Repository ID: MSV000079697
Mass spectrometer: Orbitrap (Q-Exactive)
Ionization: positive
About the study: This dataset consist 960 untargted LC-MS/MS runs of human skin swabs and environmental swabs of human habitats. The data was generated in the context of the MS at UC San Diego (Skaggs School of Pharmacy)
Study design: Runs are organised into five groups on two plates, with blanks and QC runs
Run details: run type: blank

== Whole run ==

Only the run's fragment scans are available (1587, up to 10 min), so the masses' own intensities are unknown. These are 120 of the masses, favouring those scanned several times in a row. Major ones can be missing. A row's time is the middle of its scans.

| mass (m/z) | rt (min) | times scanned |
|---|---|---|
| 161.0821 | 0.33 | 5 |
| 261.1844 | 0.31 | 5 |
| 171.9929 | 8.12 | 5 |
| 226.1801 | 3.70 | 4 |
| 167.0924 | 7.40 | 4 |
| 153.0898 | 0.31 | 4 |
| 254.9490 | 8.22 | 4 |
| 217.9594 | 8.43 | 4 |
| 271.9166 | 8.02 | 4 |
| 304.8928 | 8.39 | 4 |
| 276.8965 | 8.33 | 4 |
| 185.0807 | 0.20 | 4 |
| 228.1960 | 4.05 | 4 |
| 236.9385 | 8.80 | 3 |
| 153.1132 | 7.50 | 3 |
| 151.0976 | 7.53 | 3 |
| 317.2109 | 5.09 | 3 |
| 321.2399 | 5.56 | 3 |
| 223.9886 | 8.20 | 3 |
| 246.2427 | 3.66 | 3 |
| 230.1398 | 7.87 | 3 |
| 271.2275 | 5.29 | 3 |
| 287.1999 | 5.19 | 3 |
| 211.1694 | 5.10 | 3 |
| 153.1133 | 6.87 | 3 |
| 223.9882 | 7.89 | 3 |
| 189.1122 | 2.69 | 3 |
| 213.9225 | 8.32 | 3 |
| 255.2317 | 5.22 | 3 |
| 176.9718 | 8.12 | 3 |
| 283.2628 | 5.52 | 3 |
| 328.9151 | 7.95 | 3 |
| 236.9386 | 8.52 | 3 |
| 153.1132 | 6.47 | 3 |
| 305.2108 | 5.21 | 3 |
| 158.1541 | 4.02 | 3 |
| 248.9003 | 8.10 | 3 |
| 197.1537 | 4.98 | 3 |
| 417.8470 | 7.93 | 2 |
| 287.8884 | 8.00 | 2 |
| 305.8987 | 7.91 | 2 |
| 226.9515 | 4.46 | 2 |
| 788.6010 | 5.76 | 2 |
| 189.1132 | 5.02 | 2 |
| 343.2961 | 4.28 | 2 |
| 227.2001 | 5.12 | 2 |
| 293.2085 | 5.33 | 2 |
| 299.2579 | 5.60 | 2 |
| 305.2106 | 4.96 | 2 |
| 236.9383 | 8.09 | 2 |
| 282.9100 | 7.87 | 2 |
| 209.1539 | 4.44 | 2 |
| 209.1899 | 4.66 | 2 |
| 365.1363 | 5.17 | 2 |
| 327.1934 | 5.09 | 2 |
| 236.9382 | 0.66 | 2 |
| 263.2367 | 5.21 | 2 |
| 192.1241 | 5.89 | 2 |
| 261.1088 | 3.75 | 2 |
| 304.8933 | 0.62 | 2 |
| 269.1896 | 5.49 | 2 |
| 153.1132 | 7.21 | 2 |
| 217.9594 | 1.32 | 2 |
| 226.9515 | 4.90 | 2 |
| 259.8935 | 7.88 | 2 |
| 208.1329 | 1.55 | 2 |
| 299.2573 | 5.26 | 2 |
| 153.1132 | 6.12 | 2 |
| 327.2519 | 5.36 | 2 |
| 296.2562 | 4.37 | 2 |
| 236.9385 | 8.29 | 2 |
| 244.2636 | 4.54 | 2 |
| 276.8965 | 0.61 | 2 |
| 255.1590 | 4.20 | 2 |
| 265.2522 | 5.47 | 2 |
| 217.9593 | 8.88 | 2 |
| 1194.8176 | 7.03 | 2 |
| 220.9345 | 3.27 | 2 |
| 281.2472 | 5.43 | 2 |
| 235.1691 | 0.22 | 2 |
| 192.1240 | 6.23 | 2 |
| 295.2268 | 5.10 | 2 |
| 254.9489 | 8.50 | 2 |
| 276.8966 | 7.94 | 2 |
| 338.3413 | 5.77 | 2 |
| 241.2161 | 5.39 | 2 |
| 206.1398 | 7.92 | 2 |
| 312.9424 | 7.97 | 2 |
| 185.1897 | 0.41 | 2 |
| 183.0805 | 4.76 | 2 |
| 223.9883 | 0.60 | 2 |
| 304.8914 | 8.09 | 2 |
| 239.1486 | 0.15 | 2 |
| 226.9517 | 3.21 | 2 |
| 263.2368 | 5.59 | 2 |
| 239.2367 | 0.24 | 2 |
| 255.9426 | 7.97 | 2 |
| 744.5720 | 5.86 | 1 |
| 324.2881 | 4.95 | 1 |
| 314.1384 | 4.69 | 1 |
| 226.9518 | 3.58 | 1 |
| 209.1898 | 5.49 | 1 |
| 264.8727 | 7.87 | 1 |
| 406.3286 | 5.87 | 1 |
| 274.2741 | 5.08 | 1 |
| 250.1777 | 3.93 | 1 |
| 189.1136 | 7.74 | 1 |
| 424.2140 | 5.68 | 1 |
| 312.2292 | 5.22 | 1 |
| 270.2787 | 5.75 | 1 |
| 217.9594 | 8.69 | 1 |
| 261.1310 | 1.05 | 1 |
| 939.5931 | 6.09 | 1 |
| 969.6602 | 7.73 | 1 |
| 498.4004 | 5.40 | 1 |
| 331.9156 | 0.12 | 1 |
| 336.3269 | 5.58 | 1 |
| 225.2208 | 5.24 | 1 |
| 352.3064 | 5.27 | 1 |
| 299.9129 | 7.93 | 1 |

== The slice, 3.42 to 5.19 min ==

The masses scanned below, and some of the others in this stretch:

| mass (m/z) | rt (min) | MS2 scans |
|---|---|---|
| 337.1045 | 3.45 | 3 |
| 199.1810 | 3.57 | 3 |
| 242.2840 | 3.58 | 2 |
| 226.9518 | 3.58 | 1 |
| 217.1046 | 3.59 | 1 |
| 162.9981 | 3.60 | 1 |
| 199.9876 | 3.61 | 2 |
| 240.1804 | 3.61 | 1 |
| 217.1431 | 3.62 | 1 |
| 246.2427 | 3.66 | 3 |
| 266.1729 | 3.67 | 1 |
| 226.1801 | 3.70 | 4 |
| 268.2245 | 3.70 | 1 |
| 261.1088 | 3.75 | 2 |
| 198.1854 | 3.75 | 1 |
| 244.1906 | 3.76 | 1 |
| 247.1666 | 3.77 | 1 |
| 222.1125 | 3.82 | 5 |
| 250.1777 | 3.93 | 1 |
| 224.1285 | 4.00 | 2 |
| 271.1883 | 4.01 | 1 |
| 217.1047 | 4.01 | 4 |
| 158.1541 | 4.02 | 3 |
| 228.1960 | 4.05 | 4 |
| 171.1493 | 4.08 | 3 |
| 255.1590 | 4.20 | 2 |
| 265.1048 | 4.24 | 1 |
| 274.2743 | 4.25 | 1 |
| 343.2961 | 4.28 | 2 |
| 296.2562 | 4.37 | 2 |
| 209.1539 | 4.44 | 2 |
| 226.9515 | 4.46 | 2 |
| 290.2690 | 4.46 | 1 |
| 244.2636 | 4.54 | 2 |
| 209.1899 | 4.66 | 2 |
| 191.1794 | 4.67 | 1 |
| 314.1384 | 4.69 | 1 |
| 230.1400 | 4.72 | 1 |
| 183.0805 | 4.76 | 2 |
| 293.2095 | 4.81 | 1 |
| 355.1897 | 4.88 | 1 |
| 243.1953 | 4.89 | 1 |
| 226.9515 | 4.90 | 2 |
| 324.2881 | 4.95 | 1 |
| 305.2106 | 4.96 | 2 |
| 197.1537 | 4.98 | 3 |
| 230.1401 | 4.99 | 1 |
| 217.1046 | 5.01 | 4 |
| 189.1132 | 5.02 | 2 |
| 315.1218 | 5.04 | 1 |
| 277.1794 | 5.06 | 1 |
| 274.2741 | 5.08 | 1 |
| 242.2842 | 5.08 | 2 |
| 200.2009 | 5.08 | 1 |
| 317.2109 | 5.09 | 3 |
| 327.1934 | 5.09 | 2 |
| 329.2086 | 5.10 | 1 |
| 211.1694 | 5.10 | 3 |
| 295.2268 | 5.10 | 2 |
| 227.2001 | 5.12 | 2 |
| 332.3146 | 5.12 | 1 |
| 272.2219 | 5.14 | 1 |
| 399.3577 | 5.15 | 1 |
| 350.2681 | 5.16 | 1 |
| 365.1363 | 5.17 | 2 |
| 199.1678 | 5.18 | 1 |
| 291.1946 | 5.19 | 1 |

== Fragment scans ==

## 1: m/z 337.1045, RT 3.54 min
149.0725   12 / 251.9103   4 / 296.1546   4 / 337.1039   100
Best ion formula, uncertain: C18H18NaO5+. A better scan would help confirm this.

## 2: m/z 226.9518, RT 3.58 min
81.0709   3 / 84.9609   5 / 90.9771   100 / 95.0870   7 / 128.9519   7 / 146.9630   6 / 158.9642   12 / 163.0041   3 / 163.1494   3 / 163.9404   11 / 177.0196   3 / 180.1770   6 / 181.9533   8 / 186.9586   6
Reads as salt cluster ion. Estimated probability 0.80.

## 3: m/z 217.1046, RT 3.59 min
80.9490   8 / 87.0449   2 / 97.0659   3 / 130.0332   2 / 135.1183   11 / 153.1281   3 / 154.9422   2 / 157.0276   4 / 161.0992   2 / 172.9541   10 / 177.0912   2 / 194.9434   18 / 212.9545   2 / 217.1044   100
No formula scored well. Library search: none.

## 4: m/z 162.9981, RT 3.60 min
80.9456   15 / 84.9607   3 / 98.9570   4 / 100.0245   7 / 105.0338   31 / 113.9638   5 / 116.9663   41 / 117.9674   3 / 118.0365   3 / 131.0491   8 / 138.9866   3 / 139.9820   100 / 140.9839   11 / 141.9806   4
Reads as inorganic or metal-containing ion. Estimated probability 0.80.

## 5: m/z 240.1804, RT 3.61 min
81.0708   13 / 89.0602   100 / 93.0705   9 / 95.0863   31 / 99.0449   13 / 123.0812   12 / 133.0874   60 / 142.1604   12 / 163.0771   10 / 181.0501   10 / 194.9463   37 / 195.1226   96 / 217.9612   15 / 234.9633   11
Likely formula C10H22O5 ([M+NH4]+, ion C10H26NO5+). Estimated probability 0.76. Class: Organooxygen compounds.
Possible structures for C10H22O5 [M+NH4]+ (probability):
  3,6,9,12-Tetraoxatetradecan-1-ol, CCOCCOCCOCCOCCO: 0.28
  none of these: 0.72
Fragment ions:
  m/z 195.1226 C8H19O5+ loss of C2H7N
  m/z 123.0812 C8H11O+
  m/z 99.0449 C5H7O2+
  m/z 95.0863 C7H11+
  m/z 93.0705 C7H9+
  m/z 89.0602 C4H9O2+
  m/z 81.0708 C6H9+

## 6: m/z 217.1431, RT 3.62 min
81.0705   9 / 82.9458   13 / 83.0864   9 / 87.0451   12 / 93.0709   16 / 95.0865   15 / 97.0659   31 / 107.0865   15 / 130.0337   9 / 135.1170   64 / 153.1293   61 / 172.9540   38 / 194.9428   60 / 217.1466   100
[M+H]+ of C11H20O4, probably Undecanedioic acid, O=C(O)CCCCCCCCCC(=O)O.

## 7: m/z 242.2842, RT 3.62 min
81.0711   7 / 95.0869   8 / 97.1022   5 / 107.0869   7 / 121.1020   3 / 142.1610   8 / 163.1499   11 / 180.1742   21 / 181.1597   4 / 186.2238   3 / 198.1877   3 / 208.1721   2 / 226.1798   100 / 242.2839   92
Ion formula C16H36N+; adduct and structure open. A better scan would help confirm this. Much of the strong signal is not assigned to this ion.

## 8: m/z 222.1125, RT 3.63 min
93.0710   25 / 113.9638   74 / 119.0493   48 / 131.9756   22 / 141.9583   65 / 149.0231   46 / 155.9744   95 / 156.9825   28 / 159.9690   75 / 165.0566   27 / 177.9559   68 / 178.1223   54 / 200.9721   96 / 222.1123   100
Best ion formula, uncertain: C12H16NO3+. A better scan would help confirm this. Much of the strong signal is not assigned to this ion.

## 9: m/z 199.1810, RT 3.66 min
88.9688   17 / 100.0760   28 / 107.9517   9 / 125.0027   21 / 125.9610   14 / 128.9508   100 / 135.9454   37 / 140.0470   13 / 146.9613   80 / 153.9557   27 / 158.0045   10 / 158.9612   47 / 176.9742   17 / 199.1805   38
Best ion formula, uncertain: C11H23N2O+. This spectrum alone may not be enough to confirm it. Much of the strong signal is not assigned to this ion.

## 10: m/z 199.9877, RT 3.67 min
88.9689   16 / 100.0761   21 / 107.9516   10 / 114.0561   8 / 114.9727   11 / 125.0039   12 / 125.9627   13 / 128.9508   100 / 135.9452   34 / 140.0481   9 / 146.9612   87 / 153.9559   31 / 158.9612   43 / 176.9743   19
Reads as inorganic or metal-containing ion. Estimated probability 0.80.

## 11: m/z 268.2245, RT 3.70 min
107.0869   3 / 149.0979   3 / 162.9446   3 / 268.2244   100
Best ion formula, uncertain: C14H31NNaO2+. Another ion of the same compound would help confirm this.

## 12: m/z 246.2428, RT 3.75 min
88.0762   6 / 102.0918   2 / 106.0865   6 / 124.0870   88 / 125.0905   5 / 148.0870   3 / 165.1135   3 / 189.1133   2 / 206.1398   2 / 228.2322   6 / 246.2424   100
Ion formula C14H32NO2+; adduct and structure open.

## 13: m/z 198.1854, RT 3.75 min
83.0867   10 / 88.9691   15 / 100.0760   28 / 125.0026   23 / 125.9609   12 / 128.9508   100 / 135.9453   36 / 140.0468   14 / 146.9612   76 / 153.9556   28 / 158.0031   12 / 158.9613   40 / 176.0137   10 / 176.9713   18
Ion formula C12H24NO+; adduct and structure open. A better scan would help confirm this. Much of the strong signal is not assigned to this ion.

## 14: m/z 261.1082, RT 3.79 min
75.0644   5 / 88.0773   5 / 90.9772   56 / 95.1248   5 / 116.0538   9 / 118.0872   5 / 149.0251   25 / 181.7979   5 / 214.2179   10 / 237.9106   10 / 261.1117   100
Best ion formula, uncertain: C13H18NaO4+. A better scan would help confirm this.

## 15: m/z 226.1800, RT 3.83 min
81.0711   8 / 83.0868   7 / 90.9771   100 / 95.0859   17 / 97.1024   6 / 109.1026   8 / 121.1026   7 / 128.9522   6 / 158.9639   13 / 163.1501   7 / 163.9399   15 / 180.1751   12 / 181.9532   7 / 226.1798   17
Ion formula C13H24NO2+; adduct and structure open. A better scan would help confirm this. Much of the strong signal is not assigned to this ion.

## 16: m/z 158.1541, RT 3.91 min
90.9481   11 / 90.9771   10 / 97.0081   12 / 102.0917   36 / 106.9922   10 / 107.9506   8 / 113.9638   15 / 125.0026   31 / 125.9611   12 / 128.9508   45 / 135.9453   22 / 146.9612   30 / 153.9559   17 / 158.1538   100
Best ion formula, uncertain: C9H20NO+. Much of the strong signal is not assigned to this ion.

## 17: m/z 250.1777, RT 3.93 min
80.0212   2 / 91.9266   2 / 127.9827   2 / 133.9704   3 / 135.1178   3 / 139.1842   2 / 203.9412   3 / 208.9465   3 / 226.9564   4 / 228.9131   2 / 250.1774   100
Reads as inorganic or metal-containing ion. A better scan would help confirm this. Estimated probability 0.78.

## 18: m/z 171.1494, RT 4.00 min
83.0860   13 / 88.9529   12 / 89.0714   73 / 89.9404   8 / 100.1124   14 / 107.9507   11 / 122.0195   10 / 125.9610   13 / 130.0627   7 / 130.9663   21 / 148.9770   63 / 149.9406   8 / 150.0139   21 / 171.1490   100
Best ion formula, uncertain: C9H19N2O+.

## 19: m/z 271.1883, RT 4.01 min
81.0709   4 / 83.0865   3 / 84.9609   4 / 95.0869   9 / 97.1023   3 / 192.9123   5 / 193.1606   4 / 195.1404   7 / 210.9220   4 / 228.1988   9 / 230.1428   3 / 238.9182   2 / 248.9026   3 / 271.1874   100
Best ion formula, uncertain: C13H28NaO4+. Another ion of the same compound would help confirm this.

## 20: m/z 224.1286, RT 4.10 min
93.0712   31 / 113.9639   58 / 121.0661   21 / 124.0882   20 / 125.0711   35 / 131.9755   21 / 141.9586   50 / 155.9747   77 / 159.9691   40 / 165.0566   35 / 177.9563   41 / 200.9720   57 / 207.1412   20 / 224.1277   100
Best ion formula, uncertain: C12H18NO3+. This spectrum alone may not be enough to confirm it. Much of the strong signal is not assigned to this ion.

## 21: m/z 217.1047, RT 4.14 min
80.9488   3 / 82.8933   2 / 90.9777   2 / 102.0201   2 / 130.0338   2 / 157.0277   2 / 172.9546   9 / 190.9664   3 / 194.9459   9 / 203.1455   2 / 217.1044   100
Reads as inorganic or metal-containing ion. Estimated probability 0.80.

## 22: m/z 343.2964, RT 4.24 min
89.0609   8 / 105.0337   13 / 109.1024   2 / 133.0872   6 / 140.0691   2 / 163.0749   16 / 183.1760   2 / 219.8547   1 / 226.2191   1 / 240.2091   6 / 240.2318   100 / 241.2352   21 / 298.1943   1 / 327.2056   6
Ion formula C19H39N2O3+; adduct and structure open. Estimated probability 0.98. Class: Carboxylic acids and derivatives. A better scan would help confirm this.
Fragment ions:
  m/z 240.2318 C15H30NO+
  m/z 163.0749 C10H11O2+
  m/z 105.0337 C7H5O+

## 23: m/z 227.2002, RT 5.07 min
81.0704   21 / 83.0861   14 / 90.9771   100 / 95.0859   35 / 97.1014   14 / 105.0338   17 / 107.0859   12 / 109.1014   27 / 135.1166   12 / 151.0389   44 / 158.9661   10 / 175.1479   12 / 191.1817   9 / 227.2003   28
Likely formula C14H26O2 ([M+H]+, ion C14H27O2+).

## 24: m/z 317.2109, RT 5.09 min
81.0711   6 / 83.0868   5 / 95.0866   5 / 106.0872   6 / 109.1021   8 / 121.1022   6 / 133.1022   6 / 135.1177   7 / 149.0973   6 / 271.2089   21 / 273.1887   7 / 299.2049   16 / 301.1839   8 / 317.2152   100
Fragments with one fitting formula: 135.1177 C10H15+, 133.1022 C10H13+, 121.1022 C9H13+, 109.1021 C8H13+, 106.0872 C4H12NO2+. No formula scored well. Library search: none.

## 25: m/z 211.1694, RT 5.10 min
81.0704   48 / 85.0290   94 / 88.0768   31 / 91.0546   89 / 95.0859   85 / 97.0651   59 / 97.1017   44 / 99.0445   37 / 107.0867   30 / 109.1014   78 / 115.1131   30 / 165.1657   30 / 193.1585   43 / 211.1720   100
Neutral losses: H2O to 193.1585, CH2O2 to 165.1657. Fragments with one fitting formula: 109.1014 C8H13+, 99.0445 C5H7O2+, 97.1017 C7H13+, 97.0651 C6H9O+, 95.0859 C7H11+, 85.0290 C4H5O2+, 81.0704 C6H9+. No formula scored well. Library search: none.

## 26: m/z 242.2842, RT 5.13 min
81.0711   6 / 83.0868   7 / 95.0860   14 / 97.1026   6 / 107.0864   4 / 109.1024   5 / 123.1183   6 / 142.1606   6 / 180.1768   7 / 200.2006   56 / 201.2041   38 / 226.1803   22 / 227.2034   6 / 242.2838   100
Best ion formula, uncertain: C16H36N+. A better scan would help confirm this. Much of the strong signal is not assigned to this ion.

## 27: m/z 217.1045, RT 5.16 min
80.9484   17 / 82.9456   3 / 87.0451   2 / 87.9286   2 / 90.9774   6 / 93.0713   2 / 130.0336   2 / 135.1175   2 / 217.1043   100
Reads as inorganic or metal-containing ion. Estimated probability 0.80.

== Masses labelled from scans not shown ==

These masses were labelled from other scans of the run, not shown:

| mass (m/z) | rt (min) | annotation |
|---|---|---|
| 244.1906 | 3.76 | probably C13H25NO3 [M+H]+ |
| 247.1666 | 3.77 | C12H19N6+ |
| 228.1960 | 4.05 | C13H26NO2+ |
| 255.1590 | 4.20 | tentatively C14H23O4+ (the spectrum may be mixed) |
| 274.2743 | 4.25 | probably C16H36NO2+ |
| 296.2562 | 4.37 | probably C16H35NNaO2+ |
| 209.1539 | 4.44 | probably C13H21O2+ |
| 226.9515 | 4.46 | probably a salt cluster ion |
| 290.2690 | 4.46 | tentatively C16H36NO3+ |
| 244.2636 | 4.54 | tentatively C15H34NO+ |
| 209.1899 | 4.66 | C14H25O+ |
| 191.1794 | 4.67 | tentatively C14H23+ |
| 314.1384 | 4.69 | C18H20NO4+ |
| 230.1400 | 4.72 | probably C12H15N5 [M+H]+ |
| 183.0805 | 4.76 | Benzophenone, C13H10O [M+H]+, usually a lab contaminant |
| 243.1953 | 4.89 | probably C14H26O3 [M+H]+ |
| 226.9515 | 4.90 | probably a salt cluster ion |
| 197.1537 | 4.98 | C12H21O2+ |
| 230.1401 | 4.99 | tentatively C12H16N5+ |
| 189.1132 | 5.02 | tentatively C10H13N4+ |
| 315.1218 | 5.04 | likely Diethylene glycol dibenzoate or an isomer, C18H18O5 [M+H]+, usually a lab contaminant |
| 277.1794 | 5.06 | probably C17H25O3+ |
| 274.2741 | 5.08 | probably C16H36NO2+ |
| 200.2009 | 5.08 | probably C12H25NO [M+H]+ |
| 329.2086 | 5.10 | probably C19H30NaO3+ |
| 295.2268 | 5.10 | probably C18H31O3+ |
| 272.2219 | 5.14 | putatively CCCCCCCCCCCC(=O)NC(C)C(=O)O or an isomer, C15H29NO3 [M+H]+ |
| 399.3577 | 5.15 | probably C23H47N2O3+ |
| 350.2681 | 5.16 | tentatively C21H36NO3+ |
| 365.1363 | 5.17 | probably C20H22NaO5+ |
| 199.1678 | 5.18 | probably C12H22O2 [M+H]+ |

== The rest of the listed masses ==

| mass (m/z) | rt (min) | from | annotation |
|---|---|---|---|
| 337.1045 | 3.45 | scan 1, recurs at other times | tentatively C18H18NaO5+ (perhaps background, or a peak's tail) |
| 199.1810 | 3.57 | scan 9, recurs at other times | tentatively C11H23N2O+ (the spectrum may be mixed) (perhaps background, or a peak's tail) |
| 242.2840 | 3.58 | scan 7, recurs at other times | probably C16H36N+ (the spectrum may be mixed) (perhaps background, or a peak's tail) |
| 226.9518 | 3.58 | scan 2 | probably a salt cluster ion |
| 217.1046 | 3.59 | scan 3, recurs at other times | not assigned (perhaps background, or a peak's tail) |
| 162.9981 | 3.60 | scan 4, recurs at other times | probably an inorganic or metal-containing ion (perhaps background, or a peak's tail) |
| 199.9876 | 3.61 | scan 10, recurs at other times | probably an inorganic or metal-containing ion (perhaps background, or a peak's tail) |
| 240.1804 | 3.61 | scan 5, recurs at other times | probably C10H22O5 [M+NH4]+ (perhaps background, or a peak's tail) |
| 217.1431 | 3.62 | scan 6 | likely Undecanedioic acid, C11H20O4 [M+H]+ |
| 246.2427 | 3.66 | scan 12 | probably C14H32NO2+ |
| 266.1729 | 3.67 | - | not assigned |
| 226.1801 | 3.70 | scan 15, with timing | probably [M+H-H2O]+ of the molecule that gives 244.1906 (C13H25NO3) |
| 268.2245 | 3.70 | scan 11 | tentatively C14H31NNaO2+ |
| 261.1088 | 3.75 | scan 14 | tentatively C13H18NaO4+ |
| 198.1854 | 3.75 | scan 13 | probably C12H24NO+ (the spectrum may be mixed) |
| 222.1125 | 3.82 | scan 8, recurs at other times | tentatively C12H16NO3+ (the spectrum may be mixed) (perhaps background, or a peak's tail) |
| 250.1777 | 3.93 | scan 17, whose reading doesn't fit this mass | not assigned |
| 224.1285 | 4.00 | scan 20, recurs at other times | tentatively C12H18NO3+ (the spectrum may be mixed) (perhaps background, or a peak's tail) |
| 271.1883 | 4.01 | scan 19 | tentatively C13H28NaO4+ |
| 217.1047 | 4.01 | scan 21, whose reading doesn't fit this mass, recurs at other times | not assigned (perhaps background, or a peak's tail) |
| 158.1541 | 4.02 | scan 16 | tentatively C9H20NO+ (the spectrum may be mixed) |
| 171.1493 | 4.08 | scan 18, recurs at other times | tentatively C9H19N2O+ (perhaps background, or a peak's tail) |
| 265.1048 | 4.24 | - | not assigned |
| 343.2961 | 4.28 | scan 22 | probably C19H39N2O3+ |
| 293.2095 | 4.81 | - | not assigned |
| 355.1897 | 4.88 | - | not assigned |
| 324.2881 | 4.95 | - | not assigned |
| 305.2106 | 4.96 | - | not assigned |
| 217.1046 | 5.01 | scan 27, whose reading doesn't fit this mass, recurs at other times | not assigned (perhaps background, or a peak's tail) |
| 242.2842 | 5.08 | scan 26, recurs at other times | tentatively C16H36N+ (the spectrum may be mixed) (perhaps background, or a peak's tail) |
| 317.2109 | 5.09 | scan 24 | not assigned |
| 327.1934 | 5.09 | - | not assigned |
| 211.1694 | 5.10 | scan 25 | not assigned |
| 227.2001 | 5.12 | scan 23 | probably C14H26O2 [M+H]+ |
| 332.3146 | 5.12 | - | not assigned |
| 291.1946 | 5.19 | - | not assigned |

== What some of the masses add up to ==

- At 3.76 min, 2 masses probably come from one molecule, C13H25NO3: 244.1906 [M+H]+ and 226.1801 [M+H-H2O]+.